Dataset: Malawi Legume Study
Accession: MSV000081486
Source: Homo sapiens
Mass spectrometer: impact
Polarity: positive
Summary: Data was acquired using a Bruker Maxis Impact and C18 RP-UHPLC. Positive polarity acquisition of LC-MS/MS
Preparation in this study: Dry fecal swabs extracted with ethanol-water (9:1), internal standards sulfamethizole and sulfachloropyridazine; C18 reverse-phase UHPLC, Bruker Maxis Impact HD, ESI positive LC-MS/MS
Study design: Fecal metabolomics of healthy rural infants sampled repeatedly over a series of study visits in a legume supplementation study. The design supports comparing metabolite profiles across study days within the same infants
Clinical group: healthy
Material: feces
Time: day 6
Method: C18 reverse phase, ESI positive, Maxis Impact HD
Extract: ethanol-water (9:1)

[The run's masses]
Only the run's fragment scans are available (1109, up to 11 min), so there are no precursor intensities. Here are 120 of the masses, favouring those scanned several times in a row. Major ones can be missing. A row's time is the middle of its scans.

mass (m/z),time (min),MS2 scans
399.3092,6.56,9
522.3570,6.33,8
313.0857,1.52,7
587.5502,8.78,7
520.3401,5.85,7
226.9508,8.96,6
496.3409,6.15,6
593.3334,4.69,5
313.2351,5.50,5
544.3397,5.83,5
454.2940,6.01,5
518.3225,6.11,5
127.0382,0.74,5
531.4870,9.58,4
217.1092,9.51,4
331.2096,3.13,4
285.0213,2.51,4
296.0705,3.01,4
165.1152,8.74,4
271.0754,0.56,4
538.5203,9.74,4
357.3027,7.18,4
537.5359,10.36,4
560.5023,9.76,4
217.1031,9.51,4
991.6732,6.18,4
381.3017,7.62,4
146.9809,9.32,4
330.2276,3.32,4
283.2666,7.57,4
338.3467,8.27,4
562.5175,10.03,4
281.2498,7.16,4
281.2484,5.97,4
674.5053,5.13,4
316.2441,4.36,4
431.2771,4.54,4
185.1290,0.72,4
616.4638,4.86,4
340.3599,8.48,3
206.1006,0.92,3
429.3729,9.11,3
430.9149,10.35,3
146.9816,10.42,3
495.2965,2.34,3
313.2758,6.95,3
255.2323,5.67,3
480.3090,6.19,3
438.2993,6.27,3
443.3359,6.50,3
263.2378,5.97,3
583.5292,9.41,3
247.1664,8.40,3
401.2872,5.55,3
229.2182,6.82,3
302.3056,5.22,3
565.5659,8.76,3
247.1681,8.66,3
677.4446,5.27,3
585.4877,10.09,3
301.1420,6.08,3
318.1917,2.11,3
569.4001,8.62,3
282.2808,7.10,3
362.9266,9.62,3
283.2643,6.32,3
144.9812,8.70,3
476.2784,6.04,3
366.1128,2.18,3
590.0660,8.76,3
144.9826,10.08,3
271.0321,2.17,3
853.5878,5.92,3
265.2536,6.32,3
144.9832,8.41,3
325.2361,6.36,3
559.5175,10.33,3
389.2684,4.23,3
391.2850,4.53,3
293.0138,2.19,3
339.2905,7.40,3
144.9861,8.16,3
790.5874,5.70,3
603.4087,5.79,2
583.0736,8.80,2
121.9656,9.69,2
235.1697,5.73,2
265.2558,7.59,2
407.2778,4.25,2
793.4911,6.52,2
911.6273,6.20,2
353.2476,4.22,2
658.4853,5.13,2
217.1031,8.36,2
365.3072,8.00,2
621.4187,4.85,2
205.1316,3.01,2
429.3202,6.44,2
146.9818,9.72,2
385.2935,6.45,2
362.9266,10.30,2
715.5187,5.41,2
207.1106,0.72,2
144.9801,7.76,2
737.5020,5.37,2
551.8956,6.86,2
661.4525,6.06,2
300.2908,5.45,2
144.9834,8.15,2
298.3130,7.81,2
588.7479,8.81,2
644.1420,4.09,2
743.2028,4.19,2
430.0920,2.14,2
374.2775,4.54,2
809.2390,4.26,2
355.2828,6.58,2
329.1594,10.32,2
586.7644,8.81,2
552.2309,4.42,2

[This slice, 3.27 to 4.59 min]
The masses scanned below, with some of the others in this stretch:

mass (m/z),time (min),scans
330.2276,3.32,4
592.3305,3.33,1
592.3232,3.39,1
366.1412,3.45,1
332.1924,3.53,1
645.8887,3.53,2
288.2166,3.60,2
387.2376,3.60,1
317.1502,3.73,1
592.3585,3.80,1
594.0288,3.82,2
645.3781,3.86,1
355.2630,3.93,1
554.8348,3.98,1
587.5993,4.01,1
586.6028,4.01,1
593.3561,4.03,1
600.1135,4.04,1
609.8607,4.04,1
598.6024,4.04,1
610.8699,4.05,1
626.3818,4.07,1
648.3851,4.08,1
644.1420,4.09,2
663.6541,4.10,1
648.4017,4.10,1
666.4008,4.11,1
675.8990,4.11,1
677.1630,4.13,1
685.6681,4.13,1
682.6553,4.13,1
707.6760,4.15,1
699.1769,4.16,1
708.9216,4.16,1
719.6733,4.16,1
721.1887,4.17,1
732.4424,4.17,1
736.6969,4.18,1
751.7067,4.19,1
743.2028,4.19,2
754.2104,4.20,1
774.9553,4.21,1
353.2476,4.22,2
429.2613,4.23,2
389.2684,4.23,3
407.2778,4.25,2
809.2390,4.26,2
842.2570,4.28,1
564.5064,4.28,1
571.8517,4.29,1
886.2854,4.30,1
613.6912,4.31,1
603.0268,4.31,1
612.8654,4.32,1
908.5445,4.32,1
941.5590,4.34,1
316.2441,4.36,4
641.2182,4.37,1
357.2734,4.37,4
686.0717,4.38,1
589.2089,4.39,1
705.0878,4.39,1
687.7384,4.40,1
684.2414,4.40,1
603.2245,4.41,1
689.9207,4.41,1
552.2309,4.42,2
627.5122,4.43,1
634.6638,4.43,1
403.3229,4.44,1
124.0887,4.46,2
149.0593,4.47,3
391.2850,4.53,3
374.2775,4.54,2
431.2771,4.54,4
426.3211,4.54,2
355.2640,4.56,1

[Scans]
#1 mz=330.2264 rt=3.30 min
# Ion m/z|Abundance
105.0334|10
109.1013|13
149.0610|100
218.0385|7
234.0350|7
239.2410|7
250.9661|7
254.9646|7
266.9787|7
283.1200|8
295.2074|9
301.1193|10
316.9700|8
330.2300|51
Ion formula probably C17H32NO5+. A better scan would help confirm this. Estimated probability 0.74.
Peak assignments: 105.0334 C7H5O+; 109.1013 C8H13+; 149.0610 C9H9O2+; 330.2300 C17H32NO5+ precursor

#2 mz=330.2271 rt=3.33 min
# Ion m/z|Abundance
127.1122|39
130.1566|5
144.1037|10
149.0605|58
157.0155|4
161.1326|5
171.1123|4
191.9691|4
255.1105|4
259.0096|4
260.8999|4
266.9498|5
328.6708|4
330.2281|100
Ion formula probably C17H32NO5+. Estimated probability 0.80.
Peak assignments: 127.1122 C8H15O+; 149.0605 C9H9O2+; 161.1326 C12H17+; 330.2281 C17H32NO5+ precursor

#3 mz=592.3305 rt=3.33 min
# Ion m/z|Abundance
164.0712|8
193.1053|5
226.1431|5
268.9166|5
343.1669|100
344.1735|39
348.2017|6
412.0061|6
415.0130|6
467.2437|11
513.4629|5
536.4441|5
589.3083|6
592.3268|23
Tentative formulas, best first: C32H50NO7S+ 0.10.

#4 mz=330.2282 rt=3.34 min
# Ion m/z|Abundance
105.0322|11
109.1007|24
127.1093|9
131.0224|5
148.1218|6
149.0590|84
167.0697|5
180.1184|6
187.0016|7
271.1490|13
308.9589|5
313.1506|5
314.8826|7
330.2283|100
Ion formula probably C17H32NO5+. Estimated probability 0.76.
Peak assignments: 109.1007 C8H13+; 149.0590 C9H9O2+; 167.0697 C9H11O3+; 330.2283 C17H32NO5+ precursor

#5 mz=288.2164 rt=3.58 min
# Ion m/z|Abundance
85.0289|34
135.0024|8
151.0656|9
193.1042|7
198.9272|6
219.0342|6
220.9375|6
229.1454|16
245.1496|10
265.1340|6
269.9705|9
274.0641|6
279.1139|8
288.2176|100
Composition C15H30NO4+; not identified further.

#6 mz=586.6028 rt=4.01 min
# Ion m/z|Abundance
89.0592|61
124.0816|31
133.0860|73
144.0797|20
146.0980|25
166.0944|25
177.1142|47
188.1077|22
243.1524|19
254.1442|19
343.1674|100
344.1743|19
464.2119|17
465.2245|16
Fragments with one fitting formula: 89.0592 C4H9O2+.

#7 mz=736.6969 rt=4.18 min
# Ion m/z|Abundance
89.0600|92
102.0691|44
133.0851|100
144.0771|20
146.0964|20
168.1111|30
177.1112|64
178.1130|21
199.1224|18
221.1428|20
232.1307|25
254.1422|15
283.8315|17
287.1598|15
Fragments with one fitting formula: 146.0964 C10H12N+, 89.0600 C4H9O2+.

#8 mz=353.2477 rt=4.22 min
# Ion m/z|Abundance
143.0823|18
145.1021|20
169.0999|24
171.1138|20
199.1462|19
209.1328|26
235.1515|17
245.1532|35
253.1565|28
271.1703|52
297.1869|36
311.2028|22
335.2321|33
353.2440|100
Mass differences fit C4H8 to 297.1869. Fragments with one fitting formula: 145.1021 C11H13+.

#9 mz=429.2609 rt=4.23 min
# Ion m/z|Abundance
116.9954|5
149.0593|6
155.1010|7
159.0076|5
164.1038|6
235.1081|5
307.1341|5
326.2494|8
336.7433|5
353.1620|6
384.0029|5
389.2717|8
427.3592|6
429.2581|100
Ion formula probably C24H38NaO5+. A better scan would help confirm this.

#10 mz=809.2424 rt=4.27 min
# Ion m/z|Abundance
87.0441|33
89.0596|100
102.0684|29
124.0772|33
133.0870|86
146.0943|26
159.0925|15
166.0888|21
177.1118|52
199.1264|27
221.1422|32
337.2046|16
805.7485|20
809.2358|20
Fragments with one fitting formula: 89.0596 C4H9O2+, 87.0441 C4H7O2+.

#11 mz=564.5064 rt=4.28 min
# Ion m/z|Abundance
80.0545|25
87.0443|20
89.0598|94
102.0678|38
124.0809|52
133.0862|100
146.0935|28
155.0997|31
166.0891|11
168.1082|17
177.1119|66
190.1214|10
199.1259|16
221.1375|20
Fragments with one fitting formula: 89.0598 C4H9O2+, 87.0443 C4H7O2+.

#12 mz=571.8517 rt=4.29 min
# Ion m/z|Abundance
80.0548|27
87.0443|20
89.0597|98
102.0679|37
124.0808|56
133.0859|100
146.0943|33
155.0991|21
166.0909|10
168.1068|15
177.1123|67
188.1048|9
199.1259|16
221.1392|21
Fragments with one fitting formula: 89.0597 C4H9O2+, 87.0443 C4H7O2+.

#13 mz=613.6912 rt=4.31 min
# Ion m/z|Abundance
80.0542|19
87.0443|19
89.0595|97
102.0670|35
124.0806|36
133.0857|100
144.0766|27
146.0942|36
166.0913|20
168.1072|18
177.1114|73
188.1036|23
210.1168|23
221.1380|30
Fragments with one fitting formula: 89.0595 C4H9O2+, 87.0443 C4H7O2+.

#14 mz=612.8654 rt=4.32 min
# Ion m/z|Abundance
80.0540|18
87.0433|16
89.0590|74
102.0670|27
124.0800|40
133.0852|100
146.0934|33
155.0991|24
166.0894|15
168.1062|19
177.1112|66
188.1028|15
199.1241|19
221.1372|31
Fragments with one fitting formula: 89.0590 C4H9O2+, 87.0433 C4H7O2+.

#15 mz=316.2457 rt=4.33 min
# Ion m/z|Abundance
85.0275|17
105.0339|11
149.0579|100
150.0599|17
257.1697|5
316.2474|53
Composition C17H34NO4+; not identified further. A better scan would help confirm this. Some main peaks are unassigned, so the spectrum may be mixed.

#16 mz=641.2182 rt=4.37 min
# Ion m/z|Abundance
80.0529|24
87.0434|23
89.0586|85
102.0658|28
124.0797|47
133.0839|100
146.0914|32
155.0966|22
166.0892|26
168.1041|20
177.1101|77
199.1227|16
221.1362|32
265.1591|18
Fragments with one fitting formula: 146.0914 C5H12N3O2+, 89.0586 C4H9O2+, 87.0434 C4H7O2+.

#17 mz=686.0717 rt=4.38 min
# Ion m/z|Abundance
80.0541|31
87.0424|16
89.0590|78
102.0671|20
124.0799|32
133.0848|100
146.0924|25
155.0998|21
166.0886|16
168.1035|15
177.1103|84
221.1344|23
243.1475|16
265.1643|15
Fragments with one fitting formula: 89.0590 C4H9O2+.

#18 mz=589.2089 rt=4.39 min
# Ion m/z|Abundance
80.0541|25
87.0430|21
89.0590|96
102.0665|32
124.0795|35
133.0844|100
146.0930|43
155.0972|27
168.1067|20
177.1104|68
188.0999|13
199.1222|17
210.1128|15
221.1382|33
Fragments with one fitting formula: 89.0590 C4H9O2+, 87.0430 C4H7O2+.

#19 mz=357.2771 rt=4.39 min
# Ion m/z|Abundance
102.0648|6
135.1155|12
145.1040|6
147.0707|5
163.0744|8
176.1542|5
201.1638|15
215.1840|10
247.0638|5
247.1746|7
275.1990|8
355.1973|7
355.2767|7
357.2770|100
Ion formula probably C24H37O2+. A better scan would help confirm this.

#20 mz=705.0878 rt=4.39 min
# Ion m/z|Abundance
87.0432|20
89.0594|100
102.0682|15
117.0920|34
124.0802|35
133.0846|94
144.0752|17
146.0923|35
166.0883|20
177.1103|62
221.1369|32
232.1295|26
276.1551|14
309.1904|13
Formula only (level 4): C20H22F2N6O20, [M+H]+.
Peak assignments: 87.0432 C4H7O2+; 89.0594 C4H9O2+; 117.0920 C6H13O2+; 146.0923 C5H12N3O2+; 166.0883 C6H13FNO3+; 232.1295 C9H18N3O4+

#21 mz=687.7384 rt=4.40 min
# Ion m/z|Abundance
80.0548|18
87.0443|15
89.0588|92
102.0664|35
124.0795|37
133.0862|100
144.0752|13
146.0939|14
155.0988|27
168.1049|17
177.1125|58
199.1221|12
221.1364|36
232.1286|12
Fragments with one fitting formula: 89.0588 C4H9O2+, 87.0443 C4H7O2+.

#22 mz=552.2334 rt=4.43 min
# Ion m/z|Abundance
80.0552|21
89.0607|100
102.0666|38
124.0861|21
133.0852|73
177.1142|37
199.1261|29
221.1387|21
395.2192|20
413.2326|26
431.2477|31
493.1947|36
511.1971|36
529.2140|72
Fragments with one fitting formula: 89.0607 C4H9O2+.

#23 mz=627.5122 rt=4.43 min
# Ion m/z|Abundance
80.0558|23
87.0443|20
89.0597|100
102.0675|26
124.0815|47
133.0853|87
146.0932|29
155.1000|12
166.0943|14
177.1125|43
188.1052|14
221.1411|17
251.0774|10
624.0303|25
Fragments with one fitting formula: 89.0597 C4H9O2+, 87.0443 C4H7O2+.

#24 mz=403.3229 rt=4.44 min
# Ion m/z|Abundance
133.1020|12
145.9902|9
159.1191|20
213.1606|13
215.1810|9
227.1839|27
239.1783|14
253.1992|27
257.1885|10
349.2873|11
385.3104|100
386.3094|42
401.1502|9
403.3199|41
Ion formula probably C26H43O3+.

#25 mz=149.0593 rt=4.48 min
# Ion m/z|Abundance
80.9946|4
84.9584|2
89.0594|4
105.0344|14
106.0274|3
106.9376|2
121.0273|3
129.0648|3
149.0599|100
C9H9O2+; most likely C9H8O2 as [M+H]+. No structure assigned.

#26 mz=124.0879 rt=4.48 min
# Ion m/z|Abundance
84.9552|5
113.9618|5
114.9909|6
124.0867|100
Ion formula probably C6H10N3+. A better scan would help confirm this.

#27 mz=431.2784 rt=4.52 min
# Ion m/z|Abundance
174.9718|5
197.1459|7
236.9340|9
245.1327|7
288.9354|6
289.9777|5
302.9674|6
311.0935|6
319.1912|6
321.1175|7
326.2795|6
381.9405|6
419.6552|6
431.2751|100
Ion formula probably C24H40NaO5+. A better scan would help confirm this.

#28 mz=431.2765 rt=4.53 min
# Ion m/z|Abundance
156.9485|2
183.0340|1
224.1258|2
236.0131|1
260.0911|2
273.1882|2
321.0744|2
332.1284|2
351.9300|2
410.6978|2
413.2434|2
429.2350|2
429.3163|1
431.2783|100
Composition C24H40NaO5+; not identified further. A better scan would help confirm this.

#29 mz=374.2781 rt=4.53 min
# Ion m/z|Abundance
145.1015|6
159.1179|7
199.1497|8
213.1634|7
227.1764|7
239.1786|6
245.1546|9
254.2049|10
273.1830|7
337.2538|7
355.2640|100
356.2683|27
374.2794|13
Tentative formulas, best first: C22H36N3O2+ 0.67. Top candidate: [M+H]+ of C22H35N3O2. If C22H36N3O2+: peaks explained: 245.1546 C16H21O2+, 239.1786 C18H23+, 227.1764 C12H23N2O2+, 213.1634 C16H21+, 199.1497 C15H19+, 159.1179 C12H15+, 145.1015 C11H13+.

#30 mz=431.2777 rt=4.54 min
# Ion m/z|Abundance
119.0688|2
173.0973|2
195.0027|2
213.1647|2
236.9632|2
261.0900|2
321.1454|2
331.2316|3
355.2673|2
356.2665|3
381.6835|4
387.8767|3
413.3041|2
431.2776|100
Composition C24H40NaO5+; not identified further. A better scan would help confirm this.

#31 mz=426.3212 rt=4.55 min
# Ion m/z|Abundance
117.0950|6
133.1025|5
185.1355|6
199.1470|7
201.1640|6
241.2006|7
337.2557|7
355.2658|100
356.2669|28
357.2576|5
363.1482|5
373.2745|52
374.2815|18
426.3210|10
C24H44NO5+; most likely C24H40O5 as [M+NH4]+. No structure assigned. Estimated probability 0.77.
Peak assignments: 133.1025 C10H13+; 199.1470 C15H19+; 201.1640 C15H21+; 355.2658 C24H35O2+; 373.2745 C24H37O3+ (loss of 2 H2O + NH3); 426.3210 C24H44NO5+ precursor

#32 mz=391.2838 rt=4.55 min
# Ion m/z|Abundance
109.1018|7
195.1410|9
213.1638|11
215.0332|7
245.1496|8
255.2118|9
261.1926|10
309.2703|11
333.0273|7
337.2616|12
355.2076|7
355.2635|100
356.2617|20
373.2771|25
Comes out with scan 31, and together they fit one molecule, C24H40O5, as [M+NH4]+ there and [M+H-H2O]+ here. The ion is then C24H39O4+.
Peak assignments: 109.1018 C8H13+; 213.1638 C16H21+ (loss of C8H18O4); 255.2118 C19H27+ (loss of C5H12O4); 355.2635 C24H35O2+ (loss of 2 H2O)

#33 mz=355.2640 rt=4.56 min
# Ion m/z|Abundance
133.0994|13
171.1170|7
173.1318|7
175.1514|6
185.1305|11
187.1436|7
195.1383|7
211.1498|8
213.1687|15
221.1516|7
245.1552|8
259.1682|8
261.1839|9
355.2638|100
Ion formula probably C24H35O2+.

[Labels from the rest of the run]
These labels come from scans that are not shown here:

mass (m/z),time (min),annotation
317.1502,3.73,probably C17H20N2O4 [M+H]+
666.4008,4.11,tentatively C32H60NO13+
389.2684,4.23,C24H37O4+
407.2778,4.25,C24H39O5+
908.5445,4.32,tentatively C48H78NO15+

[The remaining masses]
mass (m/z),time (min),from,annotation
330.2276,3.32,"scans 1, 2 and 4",tentatively C17H32NO5+
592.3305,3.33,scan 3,unknown
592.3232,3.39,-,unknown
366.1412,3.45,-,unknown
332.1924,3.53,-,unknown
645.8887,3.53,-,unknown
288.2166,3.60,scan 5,probably C15H30NO4+
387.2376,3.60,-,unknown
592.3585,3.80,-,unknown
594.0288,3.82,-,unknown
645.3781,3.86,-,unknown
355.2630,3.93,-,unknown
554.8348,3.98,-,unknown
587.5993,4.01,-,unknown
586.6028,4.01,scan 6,unknown
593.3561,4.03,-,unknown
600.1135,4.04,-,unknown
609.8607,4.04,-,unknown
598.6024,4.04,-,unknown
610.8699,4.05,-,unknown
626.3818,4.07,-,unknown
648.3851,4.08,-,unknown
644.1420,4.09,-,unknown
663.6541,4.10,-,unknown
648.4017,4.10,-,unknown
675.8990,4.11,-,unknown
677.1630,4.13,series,"probably a PEG-type polymer or detergent, one of a series with steps of C2H4O"
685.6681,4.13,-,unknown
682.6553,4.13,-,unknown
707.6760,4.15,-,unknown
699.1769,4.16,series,"probably a PEG-type polymer or detergent, one of a series with steps of C2H4O"
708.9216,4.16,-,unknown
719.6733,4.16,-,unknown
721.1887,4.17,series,"probably a PEG-type polymer or detergent, one of a series with steps of C2H4O"
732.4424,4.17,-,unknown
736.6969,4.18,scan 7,unknown
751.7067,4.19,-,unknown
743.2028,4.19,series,"probably a PEG-type polymer or detergent, one of a series with steps of C2H4O"
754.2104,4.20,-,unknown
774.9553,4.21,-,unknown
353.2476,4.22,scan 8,unknown
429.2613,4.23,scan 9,tentatively C24H38NaO5+
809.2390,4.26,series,"probably a PEG-type polymer or detergent, one of a series with steps of C2H4O"
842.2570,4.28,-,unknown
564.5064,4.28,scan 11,unknown
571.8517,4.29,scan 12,unknown
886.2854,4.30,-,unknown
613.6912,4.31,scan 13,unknown
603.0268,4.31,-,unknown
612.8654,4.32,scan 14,unknown
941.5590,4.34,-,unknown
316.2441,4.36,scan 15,probably C17H34NO4+ (the spectrum may be mixed)
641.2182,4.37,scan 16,unknown
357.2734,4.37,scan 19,tentatively C24H37O2+
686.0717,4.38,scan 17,unknown
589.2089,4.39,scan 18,unknown
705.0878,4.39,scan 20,probably C20H22F2N6O20 [M+H]+
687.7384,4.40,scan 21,unknown
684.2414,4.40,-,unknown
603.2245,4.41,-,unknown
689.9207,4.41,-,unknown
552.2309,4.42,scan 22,unknown
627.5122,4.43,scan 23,unknown
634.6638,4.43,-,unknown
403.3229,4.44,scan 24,tentatively C26H43O3+
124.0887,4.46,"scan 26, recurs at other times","tentatively C6H10N3+ (perhaps background, or a peak's tail)"
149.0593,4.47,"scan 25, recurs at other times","probably C9H8O2 [M+H]+ (perhaps background, or a peak's tail)"
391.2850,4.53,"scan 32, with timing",probably [M+H-H2O]+ of the molecule that gives 426.3211 (C24H40O5)
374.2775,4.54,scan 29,unknown
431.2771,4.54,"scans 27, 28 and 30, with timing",probably [M+Na]+ of the molecule that gives 426.3211 (C24H40O5)
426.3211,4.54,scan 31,probably C24H40O5 [M+NH4]+
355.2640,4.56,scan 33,tentatively C24H35O2+

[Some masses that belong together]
- At 4.54 min, 3 masses probably come from one molecule, C24H40O5: 426.3211 [M+NH4]+, 431.2771 [M+Na]+ and 391.2850 [M+H-H2O]+.